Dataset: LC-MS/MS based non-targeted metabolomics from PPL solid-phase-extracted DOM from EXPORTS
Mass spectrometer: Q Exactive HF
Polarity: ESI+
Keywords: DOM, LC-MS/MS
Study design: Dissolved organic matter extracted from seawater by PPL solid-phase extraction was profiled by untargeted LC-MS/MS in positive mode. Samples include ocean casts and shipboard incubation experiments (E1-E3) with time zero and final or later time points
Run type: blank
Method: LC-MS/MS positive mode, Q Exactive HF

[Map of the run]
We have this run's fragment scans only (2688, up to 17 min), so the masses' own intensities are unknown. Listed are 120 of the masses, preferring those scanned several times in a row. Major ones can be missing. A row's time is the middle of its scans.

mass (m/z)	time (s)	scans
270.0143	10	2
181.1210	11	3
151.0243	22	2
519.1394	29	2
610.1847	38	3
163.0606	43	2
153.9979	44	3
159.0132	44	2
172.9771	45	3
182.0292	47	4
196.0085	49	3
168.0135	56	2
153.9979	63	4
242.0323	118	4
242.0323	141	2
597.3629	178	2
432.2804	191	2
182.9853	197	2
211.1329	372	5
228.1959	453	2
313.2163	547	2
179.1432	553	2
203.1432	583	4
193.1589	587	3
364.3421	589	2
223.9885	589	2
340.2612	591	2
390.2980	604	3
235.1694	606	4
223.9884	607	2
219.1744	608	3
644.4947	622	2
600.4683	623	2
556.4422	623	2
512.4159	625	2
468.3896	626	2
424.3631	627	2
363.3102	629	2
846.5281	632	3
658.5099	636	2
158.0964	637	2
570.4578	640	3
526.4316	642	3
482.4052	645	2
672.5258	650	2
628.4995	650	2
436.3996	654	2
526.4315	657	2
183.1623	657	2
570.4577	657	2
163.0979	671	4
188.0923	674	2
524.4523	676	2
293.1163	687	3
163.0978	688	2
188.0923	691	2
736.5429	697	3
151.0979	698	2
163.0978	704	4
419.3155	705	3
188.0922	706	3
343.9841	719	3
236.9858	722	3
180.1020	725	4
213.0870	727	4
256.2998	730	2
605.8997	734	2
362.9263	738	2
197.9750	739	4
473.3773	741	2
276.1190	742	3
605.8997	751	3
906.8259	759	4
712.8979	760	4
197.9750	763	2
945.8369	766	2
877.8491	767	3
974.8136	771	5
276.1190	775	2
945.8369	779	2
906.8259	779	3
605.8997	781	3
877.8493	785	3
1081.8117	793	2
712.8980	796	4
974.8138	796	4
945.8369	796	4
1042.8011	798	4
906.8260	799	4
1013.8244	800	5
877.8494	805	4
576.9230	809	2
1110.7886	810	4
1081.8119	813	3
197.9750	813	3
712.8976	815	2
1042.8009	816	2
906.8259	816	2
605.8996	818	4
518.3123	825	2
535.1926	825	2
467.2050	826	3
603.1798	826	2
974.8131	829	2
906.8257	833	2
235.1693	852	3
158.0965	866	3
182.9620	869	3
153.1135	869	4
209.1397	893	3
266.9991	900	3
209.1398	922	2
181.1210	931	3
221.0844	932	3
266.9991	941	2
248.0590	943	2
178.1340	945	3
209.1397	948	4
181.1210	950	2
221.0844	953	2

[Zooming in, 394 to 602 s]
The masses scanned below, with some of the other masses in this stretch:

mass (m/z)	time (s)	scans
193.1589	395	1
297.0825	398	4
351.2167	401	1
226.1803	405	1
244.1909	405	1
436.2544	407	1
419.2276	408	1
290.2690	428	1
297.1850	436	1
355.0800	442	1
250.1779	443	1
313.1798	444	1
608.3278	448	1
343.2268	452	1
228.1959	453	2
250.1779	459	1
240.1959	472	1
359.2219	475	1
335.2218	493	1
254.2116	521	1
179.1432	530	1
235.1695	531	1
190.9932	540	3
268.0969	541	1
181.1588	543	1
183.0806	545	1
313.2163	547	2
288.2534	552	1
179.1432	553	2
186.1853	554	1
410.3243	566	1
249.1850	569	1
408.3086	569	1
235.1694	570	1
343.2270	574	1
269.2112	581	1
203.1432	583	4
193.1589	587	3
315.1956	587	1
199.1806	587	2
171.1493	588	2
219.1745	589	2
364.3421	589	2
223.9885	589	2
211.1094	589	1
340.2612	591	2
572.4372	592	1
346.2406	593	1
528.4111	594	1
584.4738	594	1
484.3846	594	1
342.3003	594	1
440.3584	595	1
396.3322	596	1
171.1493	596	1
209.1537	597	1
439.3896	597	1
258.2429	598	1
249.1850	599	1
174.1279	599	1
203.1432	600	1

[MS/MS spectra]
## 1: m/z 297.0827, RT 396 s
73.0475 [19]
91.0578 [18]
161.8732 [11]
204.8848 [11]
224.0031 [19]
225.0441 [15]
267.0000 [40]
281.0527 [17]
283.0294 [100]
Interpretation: Reads as iron adduct ion (FeC10H25O4S+). (p = 0.68)

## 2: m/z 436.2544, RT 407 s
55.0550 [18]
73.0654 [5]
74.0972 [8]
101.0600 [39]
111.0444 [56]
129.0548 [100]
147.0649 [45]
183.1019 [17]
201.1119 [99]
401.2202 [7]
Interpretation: [M+NH4]+ of C20H34O9, probably (AA-BD)2 linear, O=C(O)CCCCC(=O)OCCCCOC(=O)CCCCC(=O)OCCCCO. (p = 0.81). Likely class: Hydroxy acids and derivatives.
Chance of each structure for C20H34O9 [M+NH4]+:
(AA-BD)2 linear, O=C(O)CCCCC(=O)OCCCCOC(=O)CCCCC(=O)OCCCCO 81%
none of these 19%

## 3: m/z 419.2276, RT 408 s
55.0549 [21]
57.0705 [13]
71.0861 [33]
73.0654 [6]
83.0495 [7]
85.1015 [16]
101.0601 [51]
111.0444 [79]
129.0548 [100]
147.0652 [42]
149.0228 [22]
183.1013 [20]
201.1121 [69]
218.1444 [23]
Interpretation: Appears at about the same time as scan 2, and together they fit one molecule, C20H34O9, as [M+NH4]+ there and [M+H]+ here. [M+H]+ of C20H34O9; a weak lead is (AA-BD)2 linear, O=C(O)CCCCC(=O)OCCCCOC(=O)CCCCC(=O)OCCCCO or something close to it. (p = 0.58).
Chance of each structure for C20H34O9 [M+H]+:
(AA-BD)2 linear, O=C(O)CCCCC(=O)OCCCCOC(=O)CCCCC(=O)OCCCCO 24%
none of these 76%

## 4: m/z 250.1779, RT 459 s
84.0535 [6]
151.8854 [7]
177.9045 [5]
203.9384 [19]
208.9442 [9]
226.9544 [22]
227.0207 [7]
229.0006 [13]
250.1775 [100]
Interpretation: Likely inorganic or metal-containing ion. This scan alone may not settle the call. (p = 0.78)

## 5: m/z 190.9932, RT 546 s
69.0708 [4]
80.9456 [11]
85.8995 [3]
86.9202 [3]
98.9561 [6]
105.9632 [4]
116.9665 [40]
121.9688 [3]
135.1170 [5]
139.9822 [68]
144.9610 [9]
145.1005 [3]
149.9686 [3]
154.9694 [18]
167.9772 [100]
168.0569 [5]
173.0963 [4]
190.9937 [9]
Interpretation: Likely inorganic or metal-containing ion. (p = 0.80)

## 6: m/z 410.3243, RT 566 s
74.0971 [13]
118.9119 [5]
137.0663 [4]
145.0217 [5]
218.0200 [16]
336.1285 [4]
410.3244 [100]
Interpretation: The ion is C22H45NNaO4+. This ion alone may not settle the call.

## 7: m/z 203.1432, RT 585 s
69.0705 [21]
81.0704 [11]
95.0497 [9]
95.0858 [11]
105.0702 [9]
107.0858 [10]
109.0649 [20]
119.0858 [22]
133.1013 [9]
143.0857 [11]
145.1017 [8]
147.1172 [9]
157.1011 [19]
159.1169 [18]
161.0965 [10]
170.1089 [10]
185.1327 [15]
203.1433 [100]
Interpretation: Fragments: 185.1327 C14H17+, 159.1169 C12H15+, 157.1011 C12H13+, 119.0858 C9H11+, 109.0649 C7H9O+, 69.0705 C5H9+. The ion is C14H19O+. (p = 1.00)

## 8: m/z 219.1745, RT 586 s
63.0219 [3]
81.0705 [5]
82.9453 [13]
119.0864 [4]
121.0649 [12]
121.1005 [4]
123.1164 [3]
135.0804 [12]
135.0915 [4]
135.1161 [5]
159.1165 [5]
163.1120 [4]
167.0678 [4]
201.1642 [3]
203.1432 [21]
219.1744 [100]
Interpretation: Peaks explained: 203.1432 C14H19O+, 135.0804 C9H11O+, 121.0649 C8H9O+. The ion is C15H23O+. (p = 0.97).
Chance of each structure for C15H22O [M+H]+:
Xanthorrhizol, CC(C)=CCCC(C)c1ccc(C)c(O)c1 9%
CC1CCC=C2CC(=O)C3C(C3(C)C)C21C 6%
Cyclocolorenone, CC1=C2C(CC1=O)C(C)CCC1C2C1(C)C 5%
Xenitorin B, C=C(C)C1C(=O)C=C(C)C2CCC(C)CC21 4%
none of these 76%

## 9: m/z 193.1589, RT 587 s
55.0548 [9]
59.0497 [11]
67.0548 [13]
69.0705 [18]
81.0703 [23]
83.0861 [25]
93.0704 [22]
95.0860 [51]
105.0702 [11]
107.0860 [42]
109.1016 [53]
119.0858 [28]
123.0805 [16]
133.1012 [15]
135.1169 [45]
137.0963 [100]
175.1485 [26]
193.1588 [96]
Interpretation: Peaks explained: 137.0963 C9H13O+, 109.1016 C8H13+. Ion C13H21O+, likely [M+H]+ of C13H20O; structure open. (p = 0.80).
Chance of each structure for C13H20O [M+H]+:
beta-ionone, CC(=O)C=CC1=C(C)CCCC1(C)C 29%
2-methyl-3-(2,6,6-trimethylcyclohex-2-en-1-yl)prop-2-enal, CC(C=O)=CC1C(C)=CCCC1(C)C 4%
3a,6-dimethyl-6a-propan-2-yl-3,4-dihydro-1H-pentalen-2-one, CC1=CCC2(C)CC(=O)CC12C(C)C 4%
CC(C)=C1CCC2(C)CC(=O)CC12C 3%
none of these 60%

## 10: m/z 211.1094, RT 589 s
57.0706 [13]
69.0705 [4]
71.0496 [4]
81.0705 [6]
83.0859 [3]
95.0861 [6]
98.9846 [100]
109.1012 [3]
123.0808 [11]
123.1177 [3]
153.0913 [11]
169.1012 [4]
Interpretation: Peaks explained: 123.0808 C8H11O+, 98.9846 H4O4P+, 95.0861 C7H11+, 81.0705 C6H9+, 69.0705 C5H9+, 57.0706 C4H9+. Tentative composition C8H20O4P+. (p = 0.73)

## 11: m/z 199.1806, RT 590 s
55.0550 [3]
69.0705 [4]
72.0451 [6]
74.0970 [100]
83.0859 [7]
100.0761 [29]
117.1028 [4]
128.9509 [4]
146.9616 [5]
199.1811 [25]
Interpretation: Assigned ions: 100.0761 C5H10NO+, 83.0859 C6H11+, 74.0970 C4H12N+. Ion C11H23N2O+, likely [M+H]+ of C11H22N2O; structure open. (p = 0.96). Likely class: Organic carbonic acids and derivatives.
Chance of each structure for C11H22N2O [M+H]+:
3-cyclohexyl-1,1-diethylurea, CCN(CC)C(=O)NC1CCCCC1 20%
none of these 80%

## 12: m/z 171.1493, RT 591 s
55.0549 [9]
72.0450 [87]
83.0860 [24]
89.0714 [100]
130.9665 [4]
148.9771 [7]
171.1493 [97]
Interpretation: Fragment formulas: 89.0714 C3H9N2O+, 83.0860 C6H11+, 72.0450 C3H6NO+, 55.0549 C4H7+. Ion C9H19N2O+, likely [M+H]+ of C9H18N2O; structure open. (p = 0.90).
Chance of each structure for C9H18N2O [M+H]+:
3-Cyclohexyl-1,1-dimethylurea, CN(C)C(=O)NC1CCCCC1 14%
none of these 86%

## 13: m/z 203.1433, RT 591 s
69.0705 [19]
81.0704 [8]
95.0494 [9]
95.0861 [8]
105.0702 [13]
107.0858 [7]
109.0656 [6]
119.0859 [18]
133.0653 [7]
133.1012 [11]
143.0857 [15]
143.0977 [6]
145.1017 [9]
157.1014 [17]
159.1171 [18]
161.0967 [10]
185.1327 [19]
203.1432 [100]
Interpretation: Peaks explained: 185.1327 C14H17+, 159.1171 C12H15+, 157.1014 C12H13+, 143.0857 C11H11+, 119.0859 C9H11+, 69.0705 C5H9+. The ion is C14H19O+. (p = 1.00)

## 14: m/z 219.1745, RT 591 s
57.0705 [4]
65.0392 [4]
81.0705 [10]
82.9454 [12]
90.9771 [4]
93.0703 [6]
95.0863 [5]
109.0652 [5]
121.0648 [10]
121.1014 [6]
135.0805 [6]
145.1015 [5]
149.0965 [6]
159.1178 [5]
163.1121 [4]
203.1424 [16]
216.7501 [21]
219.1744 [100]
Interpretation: Fragments: 149.0965 C10H13O+, 121.0648 C8H9O+, 81.0705 C6H9+. The ion is C15H23O+. (p = 1.00)

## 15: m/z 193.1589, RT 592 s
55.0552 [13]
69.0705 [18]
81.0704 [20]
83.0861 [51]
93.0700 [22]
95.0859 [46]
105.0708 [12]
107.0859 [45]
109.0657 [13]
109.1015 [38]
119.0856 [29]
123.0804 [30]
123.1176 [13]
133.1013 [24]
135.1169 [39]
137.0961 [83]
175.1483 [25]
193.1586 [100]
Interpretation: Assigned ions: 137.0961 C9H13O+, 107.0859 C8H11+, 95.0859 C7H11+, 83.0861 C6H11+. Ion C13H21O+, likely [M+H]+ of C13H20O; structure open. (p = 0.80).
Chance of each structure for C13H20O [M+H]+:
beta-ionone, CC(=O)C=CC1=C(C)CCCC1(C)C 29%
2-methyl-3-(2,6,6-trimethylcyclohex-2-en-1-yl)prop-2-enal, CC(C=O)=CC1C(C)=CCCC1(C)C 4%
3a,6-dimethyl-6a-propan-2-yl-3,4-dihydro-1H-pentalen-2-one, CC1=CCC2(C)CC(=O)CC12C(C)C 4%
CC(C)=C1CCC2(C)CC(=O)CC12C 3%
none of these 60%

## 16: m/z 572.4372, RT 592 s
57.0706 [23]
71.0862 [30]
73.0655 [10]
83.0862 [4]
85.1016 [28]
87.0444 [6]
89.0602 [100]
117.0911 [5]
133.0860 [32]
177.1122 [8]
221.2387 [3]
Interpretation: Peaks explained: 133.0860 C6H13O3+, 89.0602 C4H9O2+. [M+NH4]+ of C28H58O10; a weak lead is CCCCCCCCCCOCCOCCOCCOCCOCCOCCOCCOCCOCCO or something close to it. (p = 0.53) Likely class: Organooxygen compounds.

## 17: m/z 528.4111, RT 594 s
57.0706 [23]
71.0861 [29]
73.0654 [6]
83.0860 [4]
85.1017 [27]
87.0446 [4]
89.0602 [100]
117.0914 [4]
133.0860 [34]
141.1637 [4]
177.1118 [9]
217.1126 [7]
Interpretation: Fragment formulas: 133.0860 C6H13O3+, 89.0602 C4H9O2+, 71.0861 C5H11+. [M+NH4]+ of C26H54O9; probably CCCCCCCCCCOCCOCCOCCOCCOCCOCCOCCOCCO or a near isomer. (p = 0.71) Likely class: Organooxygen compounds.

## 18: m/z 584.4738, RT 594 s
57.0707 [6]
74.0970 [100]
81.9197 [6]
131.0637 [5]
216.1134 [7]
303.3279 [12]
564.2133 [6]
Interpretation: Tentative composition C30H66NO9+. This scan alone may not settle the call. (p = 0.78)

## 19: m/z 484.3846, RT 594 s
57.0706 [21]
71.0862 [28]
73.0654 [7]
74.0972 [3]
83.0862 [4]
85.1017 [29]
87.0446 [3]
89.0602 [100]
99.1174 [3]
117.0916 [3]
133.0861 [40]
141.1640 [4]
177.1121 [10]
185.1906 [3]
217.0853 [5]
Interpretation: Assigned product ions: 177.1121 C8H17O4+, 133.0861 C6H13O3+, 89.0602 C4H9O2+, 85.1017 C6H13+, 71.0862 C5H11+, 57.0706 C4H9+. [M+NH4]+ of C24H50O8; a weak lead is CCCCCCCCCCOCCOCCOCCOCCOCCOCCOCCO or something close to it. (p = 0.68) Likely class: Organooxygen compounds.

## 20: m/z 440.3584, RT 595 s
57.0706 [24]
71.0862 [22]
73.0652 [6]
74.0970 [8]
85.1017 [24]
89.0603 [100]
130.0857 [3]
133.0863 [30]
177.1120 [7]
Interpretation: Fragment formulas: 133.0863 C6H13O3+, 89.0603 C4H9O2+, 85.1017 C6H13+, 57.0706 C4H9+. [M+NH4]+ of C22H46O7; a weak lead is CCCCCCCCCCOCCOCCOCCOCCOCCOCCO or something close to it. (p = 0.63) Likely class: Organooxygen compounds.

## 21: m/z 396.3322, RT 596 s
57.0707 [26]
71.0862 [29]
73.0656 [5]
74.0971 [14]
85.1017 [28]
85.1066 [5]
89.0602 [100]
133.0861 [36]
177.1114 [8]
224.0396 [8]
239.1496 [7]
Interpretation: Peaks explained: 133.0861 C6H13O3+, 89.0602 C4H9O2+, 85.1017 C6H13+, 71.0862 C5H11+. [M+NH4]+ of C20H42O6; a weak lead is 2-[2-[2-[2-(2-decoxyethoxy)ethoxy]ethoxy]ethoxy]ethanol, CCCCCCCCCCOCCOCCOCCOCCOCCO or something close to it. (p = 0.64) Likely class: Organooxygen compounds.

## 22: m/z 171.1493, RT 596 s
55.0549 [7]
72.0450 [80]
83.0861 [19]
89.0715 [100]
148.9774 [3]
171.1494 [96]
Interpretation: Peaks explained: 89.0715 C3H9N2O+, 83.0861 C6H11+, 72.0450 C3H6NO+. Ion C9H19N2O+, likely [M+H]+ of C9H18N2O; structure open. (p = 0.91).
Chance of each structure for C9H18N2O [M+H]+:
3-Cyclohexyl-1,1-dimethylurea, CN(C)C(=O)NC1CCCCC1 14%
none of these 86%

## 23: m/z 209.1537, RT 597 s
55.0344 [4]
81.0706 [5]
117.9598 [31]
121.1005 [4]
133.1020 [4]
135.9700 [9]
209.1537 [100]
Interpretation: Fragments: 133.1020 C10H13+, 81.0706 C6H9+. Tentative composition C13H21O2+.

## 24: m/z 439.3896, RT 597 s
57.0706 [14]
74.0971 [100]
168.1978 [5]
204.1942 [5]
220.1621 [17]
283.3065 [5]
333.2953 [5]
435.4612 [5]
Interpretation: Tentative composition C26H51N2O3+. This scan alone may not settle the call. (p = 0.79)

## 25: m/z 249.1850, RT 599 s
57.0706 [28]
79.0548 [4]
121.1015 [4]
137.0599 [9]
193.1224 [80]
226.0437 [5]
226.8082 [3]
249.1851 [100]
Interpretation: [M+H]+ of C16H24O2, probably 3',5'-Bis(tert-butyl)-4'-hydroxyacetophenone, CC(=O)c1cc(C(C)(C)C)c(O)c(C(C)(C)C)c1. (p = 0.76).
Chance of each structure for C16H24O2 [M+H]+:
3',5'-Bis(tert-butyl)-4'-hydroxyacetophenone, CC(=O)c1cc(C(C)(C)C)c(O)c(C(C)(C)C)c1 76%
1-(3,5-ditert-butyl-2-hydroxyphenyl)ethanone, CC(=O)c1cc(C(C)(C)C)cc(C(C)(C)C)c1O 3%
7-tert-butyl-2,2,8-trimethyl-3,4-dihydrochromen-6-ol, Cc1c2c(cc(O)c1C(C)(C)C)CCC(C)(C)O2 3%
none of these 18%

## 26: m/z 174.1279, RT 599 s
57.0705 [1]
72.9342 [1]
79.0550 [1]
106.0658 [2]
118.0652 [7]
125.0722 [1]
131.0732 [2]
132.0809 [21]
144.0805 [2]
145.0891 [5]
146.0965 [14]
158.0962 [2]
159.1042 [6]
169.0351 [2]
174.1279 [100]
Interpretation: Fragments: 146.0965 C10H12N+, 132.0809 C9H10N+. [M+H]+ of C12H15N, probably 2,2,4-Trimethyl-1,2-dihydroquinoline, CC1=CC(C)(C)Nc2ccccc21. (p = 0.85). Likely class: Quinolines and derivatives.
Chance of each structure for C12H15N [M+H]+:
2,2,4-Trimethyl-1,2-dihydroquinoline, CC1=CC(C)(C)Nc2ccccc21 85%
none of these 15%

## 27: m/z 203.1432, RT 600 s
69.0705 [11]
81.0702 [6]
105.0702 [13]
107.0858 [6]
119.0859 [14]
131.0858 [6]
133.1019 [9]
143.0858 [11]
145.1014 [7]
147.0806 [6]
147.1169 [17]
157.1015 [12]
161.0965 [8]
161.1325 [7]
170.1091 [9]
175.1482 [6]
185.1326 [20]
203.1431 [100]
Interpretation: Fragment formulas: 185.1326 C14H17+, 147.1169 C11H15+. The ion is C14H19O+. (p = 1.00)

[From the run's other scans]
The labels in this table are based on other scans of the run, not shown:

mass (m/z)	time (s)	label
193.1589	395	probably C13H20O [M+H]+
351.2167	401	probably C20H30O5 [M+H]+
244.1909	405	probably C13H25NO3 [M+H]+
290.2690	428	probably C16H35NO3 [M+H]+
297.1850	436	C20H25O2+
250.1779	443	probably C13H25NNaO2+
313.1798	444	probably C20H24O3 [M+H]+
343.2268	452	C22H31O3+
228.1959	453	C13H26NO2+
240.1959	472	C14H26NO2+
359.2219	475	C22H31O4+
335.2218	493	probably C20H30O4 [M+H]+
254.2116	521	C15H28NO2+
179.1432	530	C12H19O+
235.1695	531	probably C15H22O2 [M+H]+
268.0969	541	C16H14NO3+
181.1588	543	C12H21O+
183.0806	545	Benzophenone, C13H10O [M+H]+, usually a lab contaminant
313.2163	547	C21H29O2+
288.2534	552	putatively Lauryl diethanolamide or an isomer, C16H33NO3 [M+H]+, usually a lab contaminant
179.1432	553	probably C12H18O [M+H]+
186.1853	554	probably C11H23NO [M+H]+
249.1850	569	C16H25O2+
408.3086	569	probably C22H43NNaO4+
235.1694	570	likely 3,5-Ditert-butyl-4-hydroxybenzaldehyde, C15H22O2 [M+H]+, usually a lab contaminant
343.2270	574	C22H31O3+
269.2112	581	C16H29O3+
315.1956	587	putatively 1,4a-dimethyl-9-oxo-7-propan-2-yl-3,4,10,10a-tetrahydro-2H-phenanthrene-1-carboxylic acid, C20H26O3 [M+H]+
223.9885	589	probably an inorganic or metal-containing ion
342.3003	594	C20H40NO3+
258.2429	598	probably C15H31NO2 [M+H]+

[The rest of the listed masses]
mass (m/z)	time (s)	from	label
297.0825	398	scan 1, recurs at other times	probably an iron adduct ion (perhaps background, or a peak's tail)
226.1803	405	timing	probably [M+H-H2O]+ of the molecule that gives 244.1909 (C13H25NO3)
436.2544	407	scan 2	likely (AA-BD)2 linear, C20H34O9 [M+NH4]+, usually a lab contaminant
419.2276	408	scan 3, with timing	probably [M+H]+ of the molecule that gives 436.2544 (likely (AA-BD)2 linear), usually a lab contaminant
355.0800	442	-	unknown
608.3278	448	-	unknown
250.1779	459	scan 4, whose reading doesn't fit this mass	unknown
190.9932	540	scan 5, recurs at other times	probably an inorganic or metal-containing ion (perhaps background, or a peak's tail)
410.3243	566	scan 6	probably C22H45NNaO4+
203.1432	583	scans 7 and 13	C14H19O+
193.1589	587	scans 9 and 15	probably C13H20O [M+H]+
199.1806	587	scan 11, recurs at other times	probably C11H22N2O [M+H]+ (perhaps background, or a peak's tail)
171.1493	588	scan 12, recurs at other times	probably C9H18N2O [M+H]+ (perhaps background, or a peak's tail)
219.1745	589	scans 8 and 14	C15H23O+
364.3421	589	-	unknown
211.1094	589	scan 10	tentatively C8H20O4P+
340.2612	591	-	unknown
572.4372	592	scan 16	tentatively CCCCCCCCCCOCCOCCOCCOCCOCCOCCOCCOCCOCCO or an isomer, C28H58O10 [M+NH4]+, usually a lab contaminant
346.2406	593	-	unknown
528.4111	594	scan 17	likely CCCCCCCCCCOCCOCCOCCOCCOCCOCCOCCOCCO or an isomer, C26H54O9 [M+NH4]+, usually a lab contaminant
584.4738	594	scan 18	tentatively C30H66NO9+
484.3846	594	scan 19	tentatively CCCCCCCCCCOCCOCCOCCOCCOCCOCCOCCO or an isomer, C24H50O8 [M+NH4]+, usually a lab contaminant
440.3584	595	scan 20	tentatively CCCCCCCCCCOCCOCCOCCOCCOCCOCCO or an isomer, C22H46O7 [M+NH4]+, usually a lab contaminant
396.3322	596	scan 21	tentatively 2-[2-[2-[2-(2-decoxyethoxy)ethoxy]ethoxy]ethoxy]ethanol or an isomer, C20H42O6 [M+NH4]+, usually a lab contaminant
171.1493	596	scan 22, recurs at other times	probably C9H18N2O [M+H]+ (perhaps background, or a peak's tail)
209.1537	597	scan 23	tentatively C13H21O2+
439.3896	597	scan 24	tentatively C26H51N2O3+
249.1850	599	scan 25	likely 3',5'-Bis(tert-butyl)-4'-hydroxyacetophenone, C16H24O2 [M+H]+, usually a lab contaminant
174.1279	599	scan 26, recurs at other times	likely 2,2,4-Trimethyl-1,2-dihydroquinoline, C12H15N [M+H]+, usually a lab contaminant (perhaps background, or a peak's tail)
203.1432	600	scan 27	C14H19O+

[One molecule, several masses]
- At 405 s, 2 masses probably come from one molecule, C13H25NO3: 244.1909 [M+H]+ and 226.1803 [M+H-H2O]+.
- At 407 s, 2 masses probably come from one molecule, likely (AA-BD)2 linear (C20H34O9), usually a lab contaminant: 436.2544 [M+NH4]+ and 419.2276 [M+H]+.